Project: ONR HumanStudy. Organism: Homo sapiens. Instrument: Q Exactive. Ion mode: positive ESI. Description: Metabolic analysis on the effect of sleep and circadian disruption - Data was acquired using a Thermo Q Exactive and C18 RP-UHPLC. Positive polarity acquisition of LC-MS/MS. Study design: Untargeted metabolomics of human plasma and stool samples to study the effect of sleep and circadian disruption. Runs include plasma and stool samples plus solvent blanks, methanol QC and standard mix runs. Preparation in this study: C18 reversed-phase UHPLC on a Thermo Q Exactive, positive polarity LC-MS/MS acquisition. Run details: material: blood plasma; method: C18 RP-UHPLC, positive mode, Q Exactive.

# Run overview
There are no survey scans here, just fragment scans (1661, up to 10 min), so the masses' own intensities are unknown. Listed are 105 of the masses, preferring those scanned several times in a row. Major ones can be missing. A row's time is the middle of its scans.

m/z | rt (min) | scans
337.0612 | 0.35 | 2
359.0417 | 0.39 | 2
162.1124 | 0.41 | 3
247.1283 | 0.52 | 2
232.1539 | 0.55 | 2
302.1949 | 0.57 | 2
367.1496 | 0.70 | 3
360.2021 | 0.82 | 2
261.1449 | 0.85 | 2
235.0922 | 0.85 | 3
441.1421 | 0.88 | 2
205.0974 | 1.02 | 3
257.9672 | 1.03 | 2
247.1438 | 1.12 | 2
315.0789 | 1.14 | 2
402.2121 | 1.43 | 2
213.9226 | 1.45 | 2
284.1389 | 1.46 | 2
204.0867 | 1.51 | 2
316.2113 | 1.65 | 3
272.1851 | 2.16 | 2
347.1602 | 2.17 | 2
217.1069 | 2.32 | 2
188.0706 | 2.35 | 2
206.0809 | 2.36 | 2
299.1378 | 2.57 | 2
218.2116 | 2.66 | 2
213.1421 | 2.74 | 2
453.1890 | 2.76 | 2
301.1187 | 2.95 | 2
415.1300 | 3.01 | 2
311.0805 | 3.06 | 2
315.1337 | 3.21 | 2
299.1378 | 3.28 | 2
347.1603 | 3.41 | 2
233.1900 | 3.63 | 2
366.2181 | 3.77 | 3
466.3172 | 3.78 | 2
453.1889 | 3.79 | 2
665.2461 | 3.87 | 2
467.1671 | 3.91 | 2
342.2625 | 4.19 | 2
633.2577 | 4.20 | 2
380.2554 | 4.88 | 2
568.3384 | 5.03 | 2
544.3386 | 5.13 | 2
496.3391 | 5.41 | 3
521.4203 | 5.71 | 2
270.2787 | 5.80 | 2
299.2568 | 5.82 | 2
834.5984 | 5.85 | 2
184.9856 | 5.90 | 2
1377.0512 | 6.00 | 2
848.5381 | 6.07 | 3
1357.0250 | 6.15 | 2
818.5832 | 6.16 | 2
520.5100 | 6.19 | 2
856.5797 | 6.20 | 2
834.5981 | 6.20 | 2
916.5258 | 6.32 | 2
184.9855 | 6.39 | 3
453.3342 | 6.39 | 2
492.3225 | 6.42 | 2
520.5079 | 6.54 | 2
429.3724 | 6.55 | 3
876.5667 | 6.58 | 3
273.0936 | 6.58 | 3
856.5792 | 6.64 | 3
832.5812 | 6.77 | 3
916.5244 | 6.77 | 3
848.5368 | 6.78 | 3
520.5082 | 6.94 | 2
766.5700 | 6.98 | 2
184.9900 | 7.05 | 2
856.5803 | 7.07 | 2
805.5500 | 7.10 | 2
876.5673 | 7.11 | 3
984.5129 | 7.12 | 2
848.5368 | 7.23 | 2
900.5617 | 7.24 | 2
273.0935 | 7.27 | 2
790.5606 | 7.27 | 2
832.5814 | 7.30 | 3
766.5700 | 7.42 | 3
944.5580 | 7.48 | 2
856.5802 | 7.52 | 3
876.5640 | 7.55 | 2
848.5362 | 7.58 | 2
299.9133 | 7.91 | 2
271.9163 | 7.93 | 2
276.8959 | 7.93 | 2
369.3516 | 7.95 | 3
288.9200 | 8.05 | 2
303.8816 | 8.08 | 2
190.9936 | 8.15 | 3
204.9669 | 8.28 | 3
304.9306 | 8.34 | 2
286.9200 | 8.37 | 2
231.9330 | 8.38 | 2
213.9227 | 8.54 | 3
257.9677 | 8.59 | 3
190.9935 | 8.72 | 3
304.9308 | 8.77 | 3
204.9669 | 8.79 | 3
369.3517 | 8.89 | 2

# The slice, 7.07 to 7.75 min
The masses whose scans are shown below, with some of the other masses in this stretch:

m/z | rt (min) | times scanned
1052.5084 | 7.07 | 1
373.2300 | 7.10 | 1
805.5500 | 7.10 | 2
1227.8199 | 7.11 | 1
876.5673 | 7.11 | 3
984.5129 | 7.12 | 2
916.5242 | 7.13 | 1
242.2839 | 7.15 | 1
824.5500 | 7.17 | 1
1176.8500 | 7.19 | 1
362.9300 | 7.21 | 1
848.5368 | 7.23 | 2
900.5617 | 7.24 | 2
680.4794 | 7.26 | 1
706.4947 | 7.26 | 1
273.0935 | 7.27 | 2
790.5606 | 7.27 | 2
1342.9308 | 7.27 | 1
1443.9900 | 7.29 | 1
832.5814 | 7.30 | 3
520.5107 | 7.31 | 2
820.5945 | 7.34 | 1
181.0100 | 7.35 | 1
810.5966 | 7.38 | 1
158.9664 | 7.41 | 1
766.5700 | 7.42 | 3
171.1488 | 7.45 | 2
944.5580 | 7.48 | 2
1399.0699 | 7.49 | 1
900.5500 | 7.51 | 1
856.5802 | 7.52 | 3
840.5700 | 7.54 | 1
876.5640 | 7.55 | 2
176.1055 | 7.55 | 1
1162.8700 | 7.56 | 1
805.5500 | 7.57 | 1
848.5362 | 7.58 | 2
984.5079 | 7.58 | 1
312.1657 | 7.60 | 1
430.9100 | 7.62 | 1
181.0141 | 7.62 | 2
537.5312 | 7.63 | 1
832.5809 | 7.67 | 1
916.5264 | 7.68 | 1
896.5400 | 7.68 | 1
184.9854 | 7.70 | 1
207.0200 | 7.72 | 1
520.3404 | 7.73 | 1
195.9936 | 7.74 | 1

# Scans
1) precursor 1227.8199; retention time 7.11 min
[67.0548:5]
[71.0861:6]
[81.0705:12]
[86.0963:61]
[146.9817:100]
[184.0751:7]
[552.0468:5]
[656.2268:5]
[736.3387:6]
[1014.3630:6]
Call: Low-mass fragments fit 86.0963 C5H12N+, 81.0705 C6H9+, 71.0861 C5H11+, 67.0548 C5H7+.

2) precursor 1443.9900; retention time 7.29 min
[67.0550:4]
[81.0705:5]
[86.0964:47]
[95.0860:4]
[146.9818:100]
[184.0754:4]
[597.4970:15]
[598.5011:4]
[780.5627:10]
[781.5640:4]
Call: Low-mass fragments fit 86.0964 C5H12N+, 81.0705 C6H9+.

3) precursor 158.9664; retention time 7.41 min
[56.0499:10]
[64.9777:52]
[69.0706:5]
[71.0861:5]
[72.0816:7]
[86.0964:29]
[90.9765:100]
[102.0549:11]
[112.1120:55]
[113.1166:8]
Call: Unknown.

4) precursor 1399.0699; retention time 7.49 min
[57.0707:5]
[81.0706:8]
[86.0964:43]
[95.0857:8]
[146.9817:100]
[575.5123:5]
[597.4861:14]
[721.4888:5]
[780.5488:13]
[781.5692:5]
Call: Low-mass fragments fit 95.0857 C7H11+, 86.0964 C5H12N+, 81.0706 C6H9+.

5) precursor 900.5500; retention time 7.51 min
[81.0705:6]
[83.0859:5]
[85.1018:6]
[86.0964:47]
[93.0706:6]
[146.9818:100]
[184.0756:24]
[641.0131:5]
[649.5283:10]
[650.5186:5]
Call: Probably PC 44:12, C52H80NO8P, as [M+Na]+. This ion alone may not settle the call. (p = 0.72).
Assigned peaks: 81.0705: C6H9+; 83.0859: C6H11+; 85.1018: C6H13+; 86.0964: C5H12N+; 93.0706: C7H9+; 146.9818: C2H5NaO4P+; 184.0756: C12H10NO+

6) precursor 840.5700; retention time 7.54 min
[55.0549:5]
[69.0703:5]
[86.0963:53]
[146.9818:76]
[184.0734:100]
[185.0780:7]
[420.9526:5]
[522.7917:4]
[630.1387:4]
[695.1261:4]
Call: Low-mass fragments fit 86.0963 C5H12N+, 69.0703 C5H9+.

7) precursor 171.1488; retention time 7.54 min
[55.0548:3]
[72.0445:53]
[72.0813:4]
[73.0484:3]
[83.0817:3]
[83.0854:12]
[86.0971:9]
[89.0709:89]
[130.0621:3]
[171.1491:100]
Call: Likely formula C9H18N2O ([M+H]+, ion C9H19N2O+). (p = 0.86).
Assigned peaks: 72.0445: C3H6NO+; 72.0813: C4H10N+; 83.0854: C6H11+; 86.0971: C5H12N+; 89.0709: C3H9N2O+; 171.1491: C9H19N2O+ precursor
Possible structures for C9H18N2O [M+H]+ (probability): 0.22 3-Cyclohexyl-1,1-dimethylurea, CN(C)C(=O)NC1CCCCC1; 0.78 other

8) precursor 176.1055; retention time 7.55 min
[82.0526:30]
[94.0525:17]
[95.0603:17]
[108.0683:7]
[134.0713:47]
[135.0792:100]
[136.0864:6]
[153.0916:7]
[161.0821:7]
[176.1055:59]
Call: Tentative composition C11H14NO+. This scan alone may not settle the call.

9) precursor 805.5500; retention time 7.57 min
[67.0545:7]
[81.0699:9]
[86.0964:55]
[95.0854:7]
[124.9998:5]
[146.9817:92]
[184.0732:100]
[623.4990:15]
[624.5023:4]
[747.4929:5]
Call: Tentative composition C44H80NNaO8P+. The selected precursor is its M+1 isotope peak. (p = 0.62)

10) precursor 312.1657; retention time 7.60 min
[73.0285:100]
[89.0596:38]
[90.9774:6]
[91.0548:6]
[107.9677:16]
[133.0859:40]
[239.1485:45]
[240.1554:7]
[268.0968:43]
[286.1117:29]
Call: Likely formula C12H22O8 ([M+NH4]+, ion C12H26NO8+). (p = 0.82).
Assigned peaks: 73.0285: C3H5O2+; 89.0596: C4H9O2+; 91.0548: C7H7+; 133.0859: C6H13O3+; 239.1485: C10H23O6+
Possible structures for C12H22O8 [M+NH4]+ (probability): 0.16 O=COCCOCCOCCOCCOCCOC=O (in silico); 0.05 O=C(O)CCOCCOCCOCCOCCC(=O)O; 0.79 other

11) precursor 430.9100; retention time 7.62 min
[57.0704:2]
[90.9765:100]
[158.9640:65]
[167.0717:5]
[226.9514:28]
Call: Reads as salt cluster ion. (p = 0.80)

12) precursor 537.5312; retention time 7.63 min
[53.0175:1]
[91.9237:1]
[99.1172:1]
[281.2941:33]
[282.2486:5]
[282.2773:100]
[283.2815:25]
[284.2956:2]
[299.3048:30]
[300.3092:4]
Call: [M+H]+ of C34H68N2O2; a weak lead is N-[2-(hexadecanoylamino)ethyl]hexadecanamide, CCCCCCCCCCCCCCCC(=O)NCCNC(=O)CCCCCCCCCCCCCCC or something close to it. (p = 0.68).
Assigned peaks: 281.2941: C18H37N2+; 282.2773: C18H36NO+; 299.3048: C18H39N2O+

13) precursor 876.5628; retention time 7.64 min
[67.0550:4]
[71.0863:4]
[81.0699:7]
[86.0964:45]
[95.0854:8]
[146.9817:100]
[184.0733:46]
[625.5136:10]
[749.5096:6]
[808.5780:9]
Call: Low-mass fragments fit 95.0854 C7H11+, 86.0964 C5H12N+, 81.0699 C6H9+.

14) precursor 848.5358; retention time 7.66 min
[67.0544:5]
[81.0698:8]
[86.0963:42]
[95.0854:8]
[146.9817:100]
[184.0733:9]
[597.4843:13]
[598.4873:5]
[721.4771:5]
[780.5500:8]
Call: Tentative composition C45H80NNaO10P+. This ion alone may not settle the call. (p = 0.85).
Assigned peaks: 67.0544: C5H7+; 81.0698: C6H9+; 86.0963: C5H12N+; 95.0854: C7H11+; 146.9817: C2H5NaO4P+

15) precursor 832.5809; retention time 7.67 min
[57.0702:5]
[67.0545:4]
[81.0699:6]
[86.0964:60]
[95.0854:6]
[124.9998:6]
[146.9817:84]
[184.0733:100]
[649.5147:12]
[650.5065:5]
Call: Tentative composition C46H84NNaO8P+. (p = 0.81).
Assigned peaks: 57.0702: C4H9+; 67.0545: C5H7+; 81.0699: C6H9+; 86.0964: C5H12N+; 95.0854: C7H11+; 146.9817: C2H5NaO4P+

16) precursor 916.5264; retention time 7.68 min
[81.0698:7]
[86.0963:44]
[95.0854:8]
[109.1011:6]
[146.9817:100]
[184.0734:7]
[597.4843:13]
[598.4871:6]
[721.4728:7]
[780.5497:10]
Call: Low-mass fragments fit 109.1011 C8H13+, 95.0854 C7H11+, 86.0963 C5H12N+, 81.0698 C6H9+.

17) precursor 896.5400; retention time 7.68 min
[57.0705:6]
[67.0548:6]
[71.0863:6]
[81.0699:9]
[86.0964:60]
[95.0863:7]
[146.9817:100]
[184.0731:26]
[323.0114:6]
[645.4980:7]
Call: Low-mass fragments fit 95.0863 C7H11+, 86.0964 C5H12N+, 81.0699 C6H9+, 71.0863 C5H11+, 67.0548 C5H7+, 57.0705 C4H9+.

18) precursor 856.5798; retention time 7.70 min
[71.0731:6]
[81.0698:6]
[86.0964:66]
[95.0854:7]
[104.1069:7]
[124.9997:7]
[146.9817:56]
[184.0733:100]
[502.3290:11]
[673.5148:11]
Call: Tentative composition C48H84NNaO8P+. (p = 0.52).
Assigned peaks: 81.0698: C6H9+; 86.0964: C5H12N+; 95.0854: C7H11+; 104.1069: C5H14NO+; 146.9817: C2H5NaO4P+

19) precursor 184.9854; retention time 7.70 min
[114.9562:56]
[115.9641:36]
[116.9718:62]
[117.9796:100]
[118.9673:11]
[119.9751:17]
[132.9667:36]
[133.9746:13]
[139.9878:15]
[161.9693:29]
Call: Reads as inorganic or metal-containing ion. (p = 0.80)

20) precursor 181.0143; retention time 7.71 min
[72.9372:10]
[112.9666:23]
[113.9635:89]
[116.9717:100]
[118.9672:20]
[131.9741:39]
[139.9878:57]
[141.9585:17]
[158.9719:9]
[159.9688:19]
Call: Reads as inorganic or metal-containing ion. (p = 0.80)

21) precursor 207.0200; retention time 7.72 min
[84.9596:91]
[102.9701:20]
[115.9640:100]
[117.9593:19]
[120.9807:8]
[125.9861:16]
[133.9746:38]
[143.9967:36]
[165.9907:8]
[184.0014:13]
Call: Reads as inorganic or metal-containing ion. (p = 0.80)

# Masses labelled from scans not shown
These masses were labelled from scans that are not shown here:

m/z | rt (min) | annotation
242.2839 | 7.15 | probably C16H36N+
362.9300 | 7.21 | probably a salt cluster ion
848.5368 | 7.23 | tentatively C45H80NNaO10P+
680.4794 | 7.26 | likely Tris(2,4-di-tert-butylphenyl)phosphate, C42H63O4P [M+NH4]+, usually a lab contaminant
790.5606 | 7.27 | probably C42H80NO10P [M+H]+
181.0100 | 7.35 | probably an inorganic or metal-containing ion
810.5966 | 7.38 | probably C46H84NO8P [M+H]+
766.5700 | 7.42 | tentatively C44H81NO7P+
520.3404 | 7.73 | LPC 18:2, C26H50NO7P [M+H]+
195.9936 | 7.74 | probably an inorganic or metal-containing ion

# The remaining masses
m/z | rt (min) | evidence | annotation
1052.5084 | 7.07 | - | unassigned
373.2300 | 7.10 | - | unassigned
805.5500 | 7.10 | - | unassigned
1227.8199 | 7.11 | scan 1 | unassigned
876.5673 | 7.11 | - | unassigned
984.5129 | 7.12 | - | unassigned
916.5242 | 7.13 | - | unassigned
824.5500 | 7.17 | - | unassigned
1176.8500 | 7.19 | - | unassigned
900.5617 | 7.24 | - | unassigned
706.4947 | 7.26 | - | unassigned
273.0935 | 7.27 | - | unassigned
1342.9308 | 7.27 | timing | probably [2M+NH4]+ of the molecule that gives 680.4794 (likely Tris(2,4-di-tert-butylphenyl)phosphate), usually a lab contaminant
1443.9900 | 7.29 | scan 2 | unassigned
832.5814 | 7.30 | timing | probably [M+Na]+ of the molecule that gives 810.5966 (C46H84NO8P)
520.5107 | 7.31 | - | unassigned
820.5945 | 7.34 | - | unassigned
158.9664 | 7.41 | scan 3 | unassigned
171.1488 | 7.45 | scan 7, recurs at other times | probably C9H18N2O [M+H]+ (perhaps background, or a peak's tail)
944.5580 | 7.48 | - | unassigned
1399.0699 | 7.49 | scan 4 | unassigned
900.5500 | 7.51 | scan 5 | likely PC 44:12, C52H80NO8P [M+Na]+
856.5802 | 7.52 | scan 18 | tentatively C48H84NNaO8P+
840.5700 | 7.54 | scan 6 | unassigned
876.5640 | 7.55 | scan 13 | unassigned
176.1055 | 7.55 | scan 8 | tentatively C11H14NO+
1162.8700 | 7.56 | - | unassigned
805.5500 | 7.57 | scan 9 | perhaps an isotope peak of C44H80NNaO8P+
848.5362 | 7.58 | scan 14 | tentatively C45H80NNaO10P+
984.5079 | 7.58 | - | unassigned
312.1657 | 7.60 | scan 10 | probably C12H22O8 [M+NH4]+
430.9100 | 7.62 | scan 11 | probably a salt cluster ion
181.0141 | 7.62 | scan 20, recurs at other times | probably an inorganic or metal-containing ion (perhaps background, or a peak's tail)
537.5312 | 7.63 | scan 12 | tentatively N-[2-(hexadecanoylamino)ethyl]hexadecanamide or an isomer, C34H68N2O2 [M+H]+, usually a lab contaminant
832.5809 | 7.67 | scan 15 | tentatively C46H84NNaO8P+
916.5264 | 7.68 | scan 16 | unassigned
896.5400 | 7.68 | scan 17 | unassigned
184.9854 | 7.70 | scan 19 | probably an inorganic or metal-containing ion
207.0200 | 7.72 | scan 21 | probably an inorganic or metal-containing ion

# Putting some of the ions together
- At 7.26 min, 2 masses probably come from one molecule, likely Tris(2,4-di-tert-butylphenyl)phosphate (C42H63O4P), usually a lab contaminant: 680.4794 [M+NH4]+ and 1342.9308 [2M+NH4]+.
- At 7.38 min, 2 masses probably come from one molecule, C46H84NO8P: 810.5966 [M+H]+ and 832.5814 [M+Na]+.